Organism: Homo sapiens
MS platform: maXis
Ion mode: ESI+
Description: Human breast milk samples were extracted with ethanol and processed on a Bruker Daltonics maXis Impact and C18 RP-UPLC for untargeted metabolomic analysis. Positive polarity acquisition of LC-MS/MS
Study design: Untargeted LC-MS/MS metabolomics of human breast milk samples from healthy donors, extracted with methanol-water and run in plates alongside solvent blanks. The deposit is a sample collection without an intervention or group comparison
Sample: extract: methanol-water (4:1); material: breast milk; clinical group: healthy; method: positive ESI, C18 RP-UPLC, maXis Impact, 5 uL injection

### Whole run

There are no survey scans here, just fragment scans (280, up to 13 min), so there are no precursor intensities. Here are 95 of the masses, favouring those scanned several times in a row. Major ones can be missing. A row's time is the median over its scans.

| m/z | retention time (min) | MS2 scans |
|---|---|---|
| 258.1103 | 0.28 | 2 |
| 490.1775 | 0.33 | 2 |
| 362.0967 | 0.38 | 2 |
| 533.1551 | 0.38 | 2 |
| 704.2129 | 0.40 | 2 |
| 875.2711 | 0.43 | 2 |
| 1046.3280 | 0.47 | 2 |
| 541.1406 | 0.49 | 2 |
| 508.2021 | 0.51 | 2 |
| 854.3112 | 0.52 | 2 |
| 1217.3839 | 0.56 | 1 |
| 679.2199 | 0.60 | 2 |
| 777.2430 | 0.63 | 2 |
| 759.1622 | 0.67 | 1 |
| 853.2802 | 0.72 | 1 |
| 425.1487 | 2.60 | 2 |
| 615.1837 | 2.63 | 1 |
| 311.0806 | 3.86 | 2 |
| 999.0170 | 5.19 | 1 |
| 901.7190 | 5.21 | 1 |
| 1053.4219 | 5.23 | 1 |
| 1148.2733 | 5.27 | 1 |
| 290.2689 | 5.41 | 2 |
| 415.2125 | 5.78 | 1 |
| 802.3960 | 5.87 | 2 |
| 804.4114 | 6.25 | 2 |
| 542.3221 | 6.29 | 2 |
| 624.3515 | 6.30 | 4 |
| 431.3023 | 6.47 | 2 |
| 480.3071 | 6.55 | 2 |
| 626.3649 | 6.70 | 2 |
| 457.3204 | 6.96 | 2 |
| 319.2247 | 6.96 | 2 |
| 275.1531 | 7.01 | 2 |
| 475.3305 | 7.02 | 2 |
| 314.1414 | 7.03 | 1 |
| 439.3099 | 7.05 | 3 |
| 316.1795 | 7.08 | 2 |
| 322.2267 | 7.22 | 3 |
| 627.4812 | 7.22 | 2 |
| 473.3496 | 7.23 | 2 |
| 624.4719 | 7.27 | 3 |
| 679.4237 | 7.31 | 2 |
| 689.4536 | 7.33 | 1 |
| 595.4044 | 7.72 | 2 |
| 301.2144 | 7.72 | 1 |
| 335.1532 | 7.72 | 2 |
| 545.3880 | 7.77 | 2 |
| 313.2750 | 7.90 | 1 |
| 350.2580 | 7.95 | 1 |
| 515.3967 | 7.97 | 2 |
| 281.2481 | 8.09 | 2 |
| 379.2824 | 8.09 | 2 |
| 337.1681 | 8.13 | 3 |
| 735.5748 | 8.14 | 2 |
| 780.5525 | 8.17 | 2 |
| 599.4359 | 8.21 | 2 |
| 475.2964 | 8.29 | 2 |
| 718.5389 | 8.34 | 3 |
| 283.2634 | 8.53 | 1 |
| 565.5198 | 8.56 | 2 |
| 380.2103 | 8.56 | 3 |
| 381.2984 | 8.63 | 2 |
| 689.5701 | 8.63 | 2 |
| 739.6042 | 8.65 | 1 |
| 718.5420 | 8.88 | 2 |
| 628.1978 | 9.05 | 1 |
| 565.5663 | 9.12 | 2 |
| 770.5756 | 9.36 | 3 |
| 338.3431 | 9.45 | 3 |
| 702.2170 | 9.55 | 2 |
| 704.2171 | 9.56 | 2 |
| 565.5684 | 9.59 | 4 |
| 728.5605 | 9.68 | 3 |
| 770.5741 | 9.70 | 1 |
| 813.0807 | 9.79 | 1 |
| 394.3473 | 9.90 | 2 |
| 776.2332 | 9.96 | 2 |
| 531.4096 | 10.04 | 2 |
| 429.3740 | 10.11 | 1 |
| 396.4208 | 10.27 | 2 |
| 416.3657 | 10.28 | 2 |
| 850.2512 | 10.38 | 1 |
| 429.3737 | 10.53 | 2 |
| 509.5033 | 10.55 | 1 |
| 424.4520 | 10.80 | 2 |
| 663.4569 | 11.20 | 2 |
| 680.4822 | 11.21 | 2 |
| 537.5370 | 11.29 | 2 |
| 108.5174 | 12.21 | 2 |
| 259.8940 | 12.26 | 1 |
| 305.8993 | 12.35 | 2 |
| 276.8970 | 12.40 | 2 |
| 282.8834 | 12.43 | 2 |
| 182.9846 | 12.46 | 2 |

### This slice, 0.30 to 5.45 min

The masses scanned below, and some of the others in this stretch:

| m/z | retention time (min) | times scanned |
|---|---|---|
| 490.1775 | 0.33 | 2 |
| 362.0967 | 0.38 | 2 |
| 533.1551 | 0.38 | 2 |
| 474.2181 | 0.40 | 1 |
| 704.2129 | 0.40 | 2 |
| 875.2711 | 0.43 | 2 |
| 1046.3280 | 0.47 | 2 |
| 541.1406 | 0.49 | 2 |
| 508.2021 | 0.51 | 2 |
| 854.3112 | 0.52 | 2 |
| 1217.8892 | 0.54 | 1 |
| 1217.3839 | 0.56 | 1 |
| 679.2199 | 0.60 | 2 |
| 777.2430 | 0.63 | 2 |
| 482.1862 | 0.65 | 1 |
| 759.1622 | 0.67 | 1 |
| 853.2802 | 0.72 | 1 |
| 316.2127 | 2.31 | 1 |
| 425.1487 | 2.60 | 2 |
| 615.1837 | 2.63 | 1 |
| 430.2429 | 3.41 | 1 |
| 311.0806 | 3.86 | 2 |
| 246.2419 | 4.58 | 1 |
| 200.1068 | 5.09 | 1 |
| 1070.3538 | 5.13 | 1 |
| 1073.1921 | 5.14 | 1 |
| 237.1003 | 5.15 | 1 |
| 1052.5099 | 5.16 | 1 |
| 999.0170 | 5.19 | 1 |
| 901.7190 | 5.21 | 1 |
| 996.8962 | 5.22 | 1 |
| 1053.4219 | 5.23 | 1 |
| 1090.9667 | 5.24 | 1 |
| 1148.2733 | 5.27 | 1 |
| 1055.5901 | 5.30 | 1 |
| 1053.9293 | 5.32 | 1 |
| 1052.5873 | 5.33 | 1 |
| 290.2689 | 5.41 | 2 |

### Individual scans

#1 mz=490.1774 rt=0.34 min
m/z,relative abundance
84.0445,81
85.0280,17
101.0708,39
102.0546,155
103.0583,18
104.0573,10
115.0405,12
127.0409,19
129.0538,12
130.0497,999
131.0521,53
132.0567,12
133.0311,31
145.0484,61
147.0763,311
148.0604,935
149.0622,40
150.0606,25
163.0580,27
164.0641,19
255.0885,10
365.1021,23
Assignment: Reads as magnesium adduct ion (MgC17H30N4O11+). Estimated probability 0.56.

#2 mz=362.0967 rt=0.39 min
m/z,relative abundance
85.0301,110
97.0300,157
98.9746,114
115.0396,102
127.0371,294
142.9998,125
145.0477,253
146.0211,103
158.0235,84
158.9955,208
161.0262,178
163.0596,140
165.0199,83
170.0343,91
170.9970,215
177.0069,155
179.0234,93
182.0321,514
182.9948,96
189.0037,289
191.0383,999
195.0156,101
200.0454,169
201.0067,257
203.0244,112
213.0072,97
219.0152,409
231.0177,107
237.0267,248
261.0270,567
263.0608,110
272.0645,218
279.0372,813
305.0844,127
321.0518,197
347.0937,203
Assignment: Mass differences fit C6H12O6 to 182.0321. By mass alone: 115.0396 C5H7O3+. No formula scored well. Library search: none.

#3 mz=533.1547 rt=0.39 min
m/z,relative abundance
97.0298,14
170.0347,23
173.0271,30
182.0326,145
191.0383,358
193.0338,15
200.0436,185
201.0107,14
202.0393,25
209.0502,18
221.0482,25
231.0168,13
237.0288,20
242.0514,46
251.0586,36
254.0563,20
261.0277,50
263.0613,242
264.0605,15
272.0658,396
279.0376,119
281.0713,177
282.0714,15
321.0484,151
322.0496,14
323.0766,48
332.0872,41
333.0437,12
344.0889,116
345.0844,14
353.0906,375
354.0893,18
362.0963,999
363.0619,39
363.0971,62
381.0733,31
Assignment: Mass differences fit C6H12O6 to 353.0906. Ranked ion formulas (unconfirmed): C20H29N4O11S+, score 0.15. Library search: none.

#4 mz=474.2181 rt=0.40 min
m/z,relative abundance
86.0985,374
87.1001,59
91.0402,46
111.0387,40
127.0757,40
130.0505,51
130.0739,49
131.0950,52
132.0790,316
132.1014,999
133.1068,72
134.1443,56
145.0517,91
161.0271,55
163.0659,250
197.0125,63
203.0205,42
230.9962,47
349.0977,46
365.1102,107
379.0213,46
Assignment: Best ion formula, uncertain: C18H36NO13+. Another ion of the same compound would help confirm this. Estimated probability 0.61.
Peaks: 127.0757 C7H11O2+ | 130.0505 C5H8NO3+ | 132.1014 C6H14NO2+ | 349.0977 C10H21O13+ loss of C8H15N

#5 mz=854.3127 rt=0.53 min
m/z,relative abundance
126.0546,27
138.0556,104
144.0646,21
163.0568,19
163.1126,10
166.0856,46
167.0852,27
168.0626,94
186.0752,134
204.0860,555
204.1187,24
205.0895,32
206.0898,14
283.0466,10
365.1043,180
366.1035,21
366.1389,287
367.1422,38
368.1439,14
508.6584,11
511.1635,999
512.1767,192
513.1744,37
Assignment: C32H56NO25+; most likely C32H55NO25 as [M+H]+. No structure assigned. Estimated probability 0.90. Likely class: Organooxygen compounds. A better scan would help confirm this.
Ranked candidates for C32H55NO25 [M+H]+: 0.05 CC(=O)NC1C(OC2C(CO)OC(OC3C(CO)OC(O)C(O)C3O)C(O)C2O)OC(CO)C(OC2OC(CO)C(O)C(O)C2O)C1OC1OC(C)C(O)C(O)C1O | 0.05 Glycan LNFP III, CC(=O)NC1C(OC2C(O)C(CO)OC(OC3C(CO)OC(O)C(O)C3O)C2O)OC(CO)C(OC2OC(CO)C(O)C(O)C2O)C1OC1OC(C)C(O)C(O)C1O | 0.04 Glycan LNFP I, CC(=O)NC1C(OC2C(O)C(CO)OC(OC3C(CO)OC(O)C(O)C3O)C2O)OC(CO)C(O)C1OC1OC(CO)C(O)C(O)C1OC1OC(C)C(O)C(O)C1O | 0.04 Lacto-N-fucopentaose-2, CC(=O)NC1C(OC2C(O)C(CO)OC(OC(C(O)CO)C(O)C(O)C=O)C2O)OC(CO)C(OC2OC(C)C(O)C(O)C2O)C1OC1OC(CO)C(O)C(O)C1O | 0.03 CC(=O)NC1C(OC2C(O)C(CO)OC(OC3C(CO)OC(O)C(O)C3O)C2O)OC(CO)C(OC2OC(C)C(O)C(O)C2O)C1OC1OC(CO)C(O)C(O)C1O | 0.79 something else
Peaks: 138.0556 C7H8NO2+ | 166.0856 C9H12NO2+ | 186.0752 C8H12NO4+ | 204.0860 C8H14NO5+ | 365.1043 C24H15NO3+• | 366.1389 C14H24NO10+ | 511.1635 C20H31O15+

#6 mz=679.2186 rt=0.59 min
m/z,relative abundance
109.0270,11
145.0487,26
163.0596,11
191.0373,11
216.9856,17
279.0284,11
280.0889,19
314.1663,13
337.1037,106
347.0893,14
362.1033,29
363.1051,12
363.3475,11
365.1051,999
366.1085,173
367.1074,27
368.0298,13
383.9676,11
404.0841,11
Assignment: Ranked ion formulas (unconfirmed): C27H39N2O18+, score 0.28. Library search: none.

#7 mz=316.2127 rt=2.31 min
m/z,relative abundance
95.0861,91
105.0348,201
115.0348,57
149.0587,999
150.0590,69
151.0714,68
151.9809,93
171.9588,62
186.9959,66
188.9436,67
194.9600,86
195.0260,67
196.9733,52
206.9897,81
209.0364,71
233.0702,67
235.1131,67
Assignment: Best ion formula, uncertain: C16H30NO5+. A better scan would help confirm this.

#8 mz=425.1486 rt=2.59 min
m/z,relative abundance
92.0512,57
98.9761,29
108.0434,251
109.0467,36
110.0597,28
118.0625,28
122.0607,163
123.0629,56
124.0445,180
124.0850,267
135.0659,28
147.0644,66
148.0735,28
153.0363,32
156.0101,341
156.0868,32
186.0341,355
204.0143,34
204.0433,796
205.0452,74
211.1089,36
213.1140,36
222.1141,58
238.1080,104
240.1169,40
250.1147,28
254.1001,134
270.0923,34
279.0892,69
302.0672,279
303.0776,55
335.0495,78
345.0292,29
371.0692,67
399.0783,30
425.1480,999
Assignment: Best ion formula, uncertain: C18H25N4O6S+. Estimated probability 0.72.
Ranked candidates for C18H24N4O6S [M+H]+: 0.15 Cc1cc(C)nc(NS(=O)(=O)c2ccc(NC3OC(C)C(O)C(O)C3O)cc2)n1 (in silico) | 0.85 something else
Peaks: 108.0434 C4H4N4+• | 122.0607 C7H8NO+ | 147.0644 C6H11O4+ | 156.0101 C4H4N4OS+• | 213.1140 C12H13N4+ | 238.1080 C12H16NO4+ loss of C6H9N3O2S | 240.1169 C11H18N3OS+ loss of C7H7NO5 | 254.1001 C16H16NS+ loss of C2H9N3O6 | 279.0892 C11H19O6S+ loss of C7H6N4 | 302.0672 C15H12NO6+ | 425.1480 C18H25N4O6S+ precursor

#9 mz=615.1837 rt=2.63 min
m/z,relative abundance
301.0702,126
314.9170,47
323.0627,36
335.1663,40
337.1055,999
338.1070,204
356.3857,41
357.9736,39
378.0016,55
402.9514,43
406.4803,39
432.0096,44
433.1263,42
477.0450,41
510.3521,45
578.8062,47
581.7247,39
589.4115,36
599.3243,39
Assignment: Ranked ion formulas (unconfirmed): C32H32NaO11+, score 0.28. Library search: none.

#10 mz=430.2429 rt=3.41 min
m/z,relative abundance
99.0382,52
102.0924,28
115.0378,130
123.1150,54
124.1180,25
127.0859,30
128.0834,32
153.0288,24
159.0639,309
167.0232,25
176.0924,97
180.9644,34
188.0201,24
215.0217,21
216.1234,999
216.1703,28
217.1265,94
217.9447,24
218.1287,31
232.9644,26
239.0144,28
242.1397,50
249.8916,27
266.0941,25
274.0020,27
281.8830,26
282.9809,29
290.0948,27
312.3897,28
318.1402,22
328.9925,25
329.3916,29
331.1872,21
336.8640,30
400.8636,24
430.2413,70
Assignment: Best ion formula, uncertain: C21H36NO8+. A better scan would help confirm this. Estimated probability 0.80.
Peaks: 176.0924 C7H14NO4+ | 216.1234 C10H18NO4+ | 242.1397 C12H20NO4+ loss of C9H16O4 | 430.2413 C21H36NO8+ precursor

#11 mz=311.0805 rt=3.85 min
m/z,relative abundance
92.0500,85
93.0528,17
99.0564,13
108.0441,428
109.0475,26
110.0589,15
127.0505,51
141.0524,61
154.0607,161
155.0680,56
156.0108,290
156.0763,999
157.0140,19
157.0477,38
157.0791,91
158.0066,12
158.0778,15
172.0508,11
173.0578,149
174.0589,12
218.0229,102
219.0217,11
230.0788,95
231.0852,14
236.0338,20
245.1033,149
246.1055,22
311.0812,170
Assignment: [M+H]+ of C12H14N4O4S, probably Sulfadimethoxine, COc1cc(NS(=O)(=O)c2ccc(N)cc2)nc(OC)n1. Estimated probability 0.78. Likely class: Benzene and substituted derivatives.
Ranked candidates for C12H14N4O4S [M+H]+: 0.78 Sulfadimethoxine, COc1cc(NS(=O)(=O)c2ccc(N)cc2)nc(OC)n1 | 0.09 sulphamoprine, COc1cc(OC)nc(NS(=O)(=O)c2ccc(N)cc2)n1 | 0.05 Sulfadoxine, COc1ncnc(NS(=O)(=O)c2ccc(N)cc2)c1OC | 0.08 something else
Peaks: 92.0500 C6H6N+ (piece *c1ccc(N)cc1) | 108.0441 C6H6NO+ | 127.0505 C5H7N2O2+ loss of C7H8N2O2S | 154.0607 C6H8N3O2+ (piece *Nc1cc(OC)nc(OC)n1) | 156.0108 C6H6NO2S+ (piece *S(=O)(=O)c1ccc(N)cc1) | 156.0763 C6H10N3O2+ (piece *Nc1cc(OC)nc(OC)n1) | 173.0578 C9H7N3O+• | 218.0229 C6H8N3O4S+ (piece *S(=O)(=O)Nc1cc(OC)nc(OC)n1) | 245.1033 C12H13N4O2+ loss of H2O2S | 311.0812 C12H15N4O4S+ precursor

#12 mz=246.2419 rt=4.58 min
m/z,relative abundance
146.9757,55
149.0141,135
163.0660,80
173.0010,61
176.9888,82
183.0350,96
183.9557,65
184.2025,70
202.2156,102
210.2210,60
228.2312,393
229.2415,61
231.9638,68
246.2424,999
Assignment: Best ion formula, uncertain: C14H32NO2+.

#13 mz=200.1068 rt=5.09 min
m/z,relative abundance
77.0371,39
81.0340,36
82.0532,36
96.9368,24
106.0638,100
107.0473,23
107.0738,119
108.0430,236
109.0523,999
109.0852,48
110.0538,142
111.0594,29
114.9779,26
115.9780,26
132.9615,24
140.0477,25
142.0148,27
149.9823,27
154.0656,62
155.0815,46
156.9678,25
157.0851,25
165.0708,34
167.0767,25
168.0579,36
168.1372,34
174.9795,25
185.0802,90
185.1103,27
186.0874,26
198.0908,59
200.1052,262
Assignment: C13H14NO+; most likely C13H13NO as [M+H]+. No structure assigned. A better scan would help confirm this. Estimated probability 0.93.
Peaks: 107.0738 C7H9N+• | 109.0523 C6H7NO+• | 154.0656 C11H8N+ loss of C2H6O | 200.1052 C13H14NO+ precursor

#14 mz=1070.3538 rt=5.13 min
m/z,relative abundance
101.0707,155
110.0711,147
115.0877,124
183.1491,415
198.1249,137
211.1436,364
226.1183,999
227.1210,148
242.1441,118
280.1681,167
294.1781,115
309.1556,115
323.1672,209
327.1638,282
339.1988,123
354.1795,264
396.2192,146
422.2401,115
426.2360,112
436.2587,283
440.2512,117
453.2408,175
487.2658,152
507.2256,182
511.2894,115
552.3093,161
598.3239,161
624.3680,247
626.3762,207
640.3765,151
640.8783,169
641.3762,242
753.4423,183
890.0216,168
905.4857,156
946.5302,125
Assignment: By mass alone: 110.0711 C5H8N3+, 101.0707 C4H9N2O+. No formula scored well. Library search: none.

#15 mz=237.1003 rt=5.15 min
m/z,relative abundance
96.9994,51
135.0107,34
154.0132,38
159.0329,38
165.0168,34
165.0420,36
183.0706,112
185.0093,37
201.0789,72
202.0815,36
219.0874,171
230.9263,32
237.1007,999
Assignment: Mass differences fit 2 H2O to 201.0789. No formula scored well. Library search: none.

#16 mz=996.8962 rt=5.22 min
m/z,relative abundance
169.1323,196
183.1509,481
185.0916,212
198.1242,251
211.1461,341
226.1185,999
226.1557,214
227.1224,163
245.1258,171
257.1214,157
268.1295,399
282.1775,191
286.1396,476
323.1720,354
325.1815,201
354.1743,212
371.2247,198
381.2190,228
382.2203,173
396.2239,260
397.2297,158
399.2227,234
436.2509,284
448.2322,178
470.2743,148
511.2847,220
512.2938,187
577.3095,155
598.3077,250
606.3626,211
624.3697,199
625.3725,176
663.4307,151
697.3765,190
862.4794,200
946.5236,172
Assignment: Best ion formula, uncertain: C64H118NO6+.

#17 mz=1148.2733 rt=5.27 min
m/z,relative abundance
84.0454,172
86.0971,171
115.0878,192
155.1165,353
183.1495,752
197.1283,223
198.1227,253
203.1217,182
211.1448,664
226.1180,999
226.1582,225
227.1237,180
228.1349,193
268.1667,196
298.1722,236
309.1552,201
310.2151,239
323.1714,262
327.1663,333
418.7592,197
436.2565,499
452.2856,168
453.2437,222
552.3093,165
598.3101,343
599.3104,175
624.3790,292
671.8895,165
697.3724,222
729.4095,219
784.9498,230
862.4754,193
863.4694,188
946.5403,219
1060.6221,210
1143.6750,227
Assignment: By mass alone: 86.0971 C5H12N+. No formula scored well. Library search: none.

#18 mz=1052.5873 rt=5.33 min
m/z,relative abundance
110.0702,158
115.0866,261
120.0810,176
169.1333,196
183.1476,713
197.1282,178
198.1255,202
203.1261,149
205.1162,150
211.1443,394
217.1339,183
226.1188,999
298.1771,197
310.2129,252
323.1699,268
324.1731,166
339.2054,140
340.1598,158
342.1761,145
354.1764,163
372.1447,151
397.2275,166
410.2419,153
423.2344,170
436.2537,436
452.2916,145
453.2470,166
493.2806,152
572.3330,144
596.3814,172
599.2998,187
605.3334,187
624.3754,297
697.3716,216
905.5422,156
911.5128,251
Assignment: Best ion formula, uncertain: C50H78N13O12+. Estimated probability 0.56.
Peaks: 115.0866 C5H11N2O+ | 120.0810 C8H10N+ | 169.1333 C9H17N2O+ | 197.1282 C10H17N2O2+ | 211.1443 C11H19N2O2+ | 217.1339 C13H17N2O+ | 226.1188 C10H16N3O3+ | 310.2129 C16H28N3O3+

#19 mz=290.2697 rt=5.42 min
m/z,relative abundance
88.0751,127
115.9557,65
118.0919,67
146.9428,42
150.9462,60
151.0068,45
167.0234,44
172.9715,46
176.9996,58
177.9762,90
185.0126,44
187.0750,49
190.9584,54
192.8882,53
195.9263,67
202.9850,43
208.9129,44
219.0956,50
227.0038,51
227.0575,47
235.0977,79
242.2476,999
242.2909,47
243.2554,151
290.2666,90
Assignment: Composition C16H36NO3+; not identified further. A better scan would help confirm this. Estimated probability 0.92.
Ranked candidates: 0.06 16-hydroxypalmitic acid, O=C(O)CCCCCCCCCCCCCCCO as [M+NH4]+ | 0.04 N,N-bis(2-hydroxyethyl)dodecan-1-amine oxide, CCCCCCCCCCCC[N+]([O-])(CCO)CCO as [M+H]+ | 0.03 hydroxyhexadecanoate, CCCCCCCCCCCCCCC(O)C(=O)O as [M+NH4]+ | 0.87 something else
Peaks: 88.0751 C4H10NO+ | 242.2476 C15H32NO+ loss of CH4O2 | 290.2666 C16H36NO3+ precursor

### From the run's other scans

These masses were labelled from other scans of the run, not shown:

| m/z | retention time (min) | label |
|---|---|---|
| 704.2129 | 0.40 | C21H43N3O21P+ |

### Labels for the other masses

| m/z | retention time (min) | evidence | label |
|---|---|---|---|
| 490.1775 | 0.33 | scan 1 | probably a magnesium adduct ion |
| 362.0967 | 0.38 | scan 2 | unassigned |
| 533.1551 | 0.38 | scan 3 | unassigned |
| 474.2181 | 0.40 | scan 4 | tentatively C18H36NO13+ |
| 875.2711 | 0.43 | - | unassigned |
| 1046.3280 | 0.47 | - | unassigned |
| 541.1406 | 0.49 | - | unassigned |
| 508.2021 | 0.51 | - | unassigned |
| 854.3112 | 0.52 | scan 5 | probably C32H55NO25 [M+H]+ |
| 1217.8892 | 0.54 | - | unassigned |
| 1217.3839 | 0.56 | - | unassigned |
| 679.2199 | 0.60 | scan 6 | unassigned |
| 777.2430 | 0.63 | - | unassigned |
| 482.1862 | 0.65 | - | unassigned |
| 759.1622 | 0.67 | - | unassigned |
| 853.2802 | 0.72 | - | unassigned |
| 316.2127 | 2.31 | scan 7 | tentatively C16H30NO5+ |
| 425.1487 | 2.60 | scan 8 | tentatively C18H25N4O6S+ |
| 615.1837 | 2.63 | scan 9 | unassigned |
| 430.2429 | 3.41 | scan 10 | tentatively C21H36NO8+ |
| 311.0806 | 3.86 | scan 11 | likely Sulfadimethoxine, C12H14N4O4S [M+H]+, often an added standard |
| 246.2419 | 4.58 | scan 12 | tentatively C14H32NO2+ |
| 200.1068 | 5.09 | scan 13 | probably C13H13NO [M+H]+ |
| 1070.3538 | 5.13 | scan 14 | unassigned |
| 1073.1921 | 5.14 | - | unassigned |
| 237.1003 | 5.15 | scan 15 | unassigned |
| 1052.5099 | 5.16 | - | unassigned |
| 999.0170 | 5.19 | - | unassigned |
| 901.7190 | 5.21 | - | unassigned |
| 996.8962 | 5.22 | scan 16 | tentatively C64H118NO6+ |
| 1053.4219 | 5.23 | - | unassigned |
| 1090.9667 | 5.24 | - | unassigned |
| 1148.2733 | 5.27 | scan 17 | unassigned |
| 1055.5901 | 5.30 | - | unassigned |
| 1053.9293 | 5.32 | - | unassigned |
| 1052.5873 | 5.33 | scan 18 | tentatively C50H78N13O12+ |
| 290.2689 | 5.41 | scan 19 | probably C16H36NO3+ |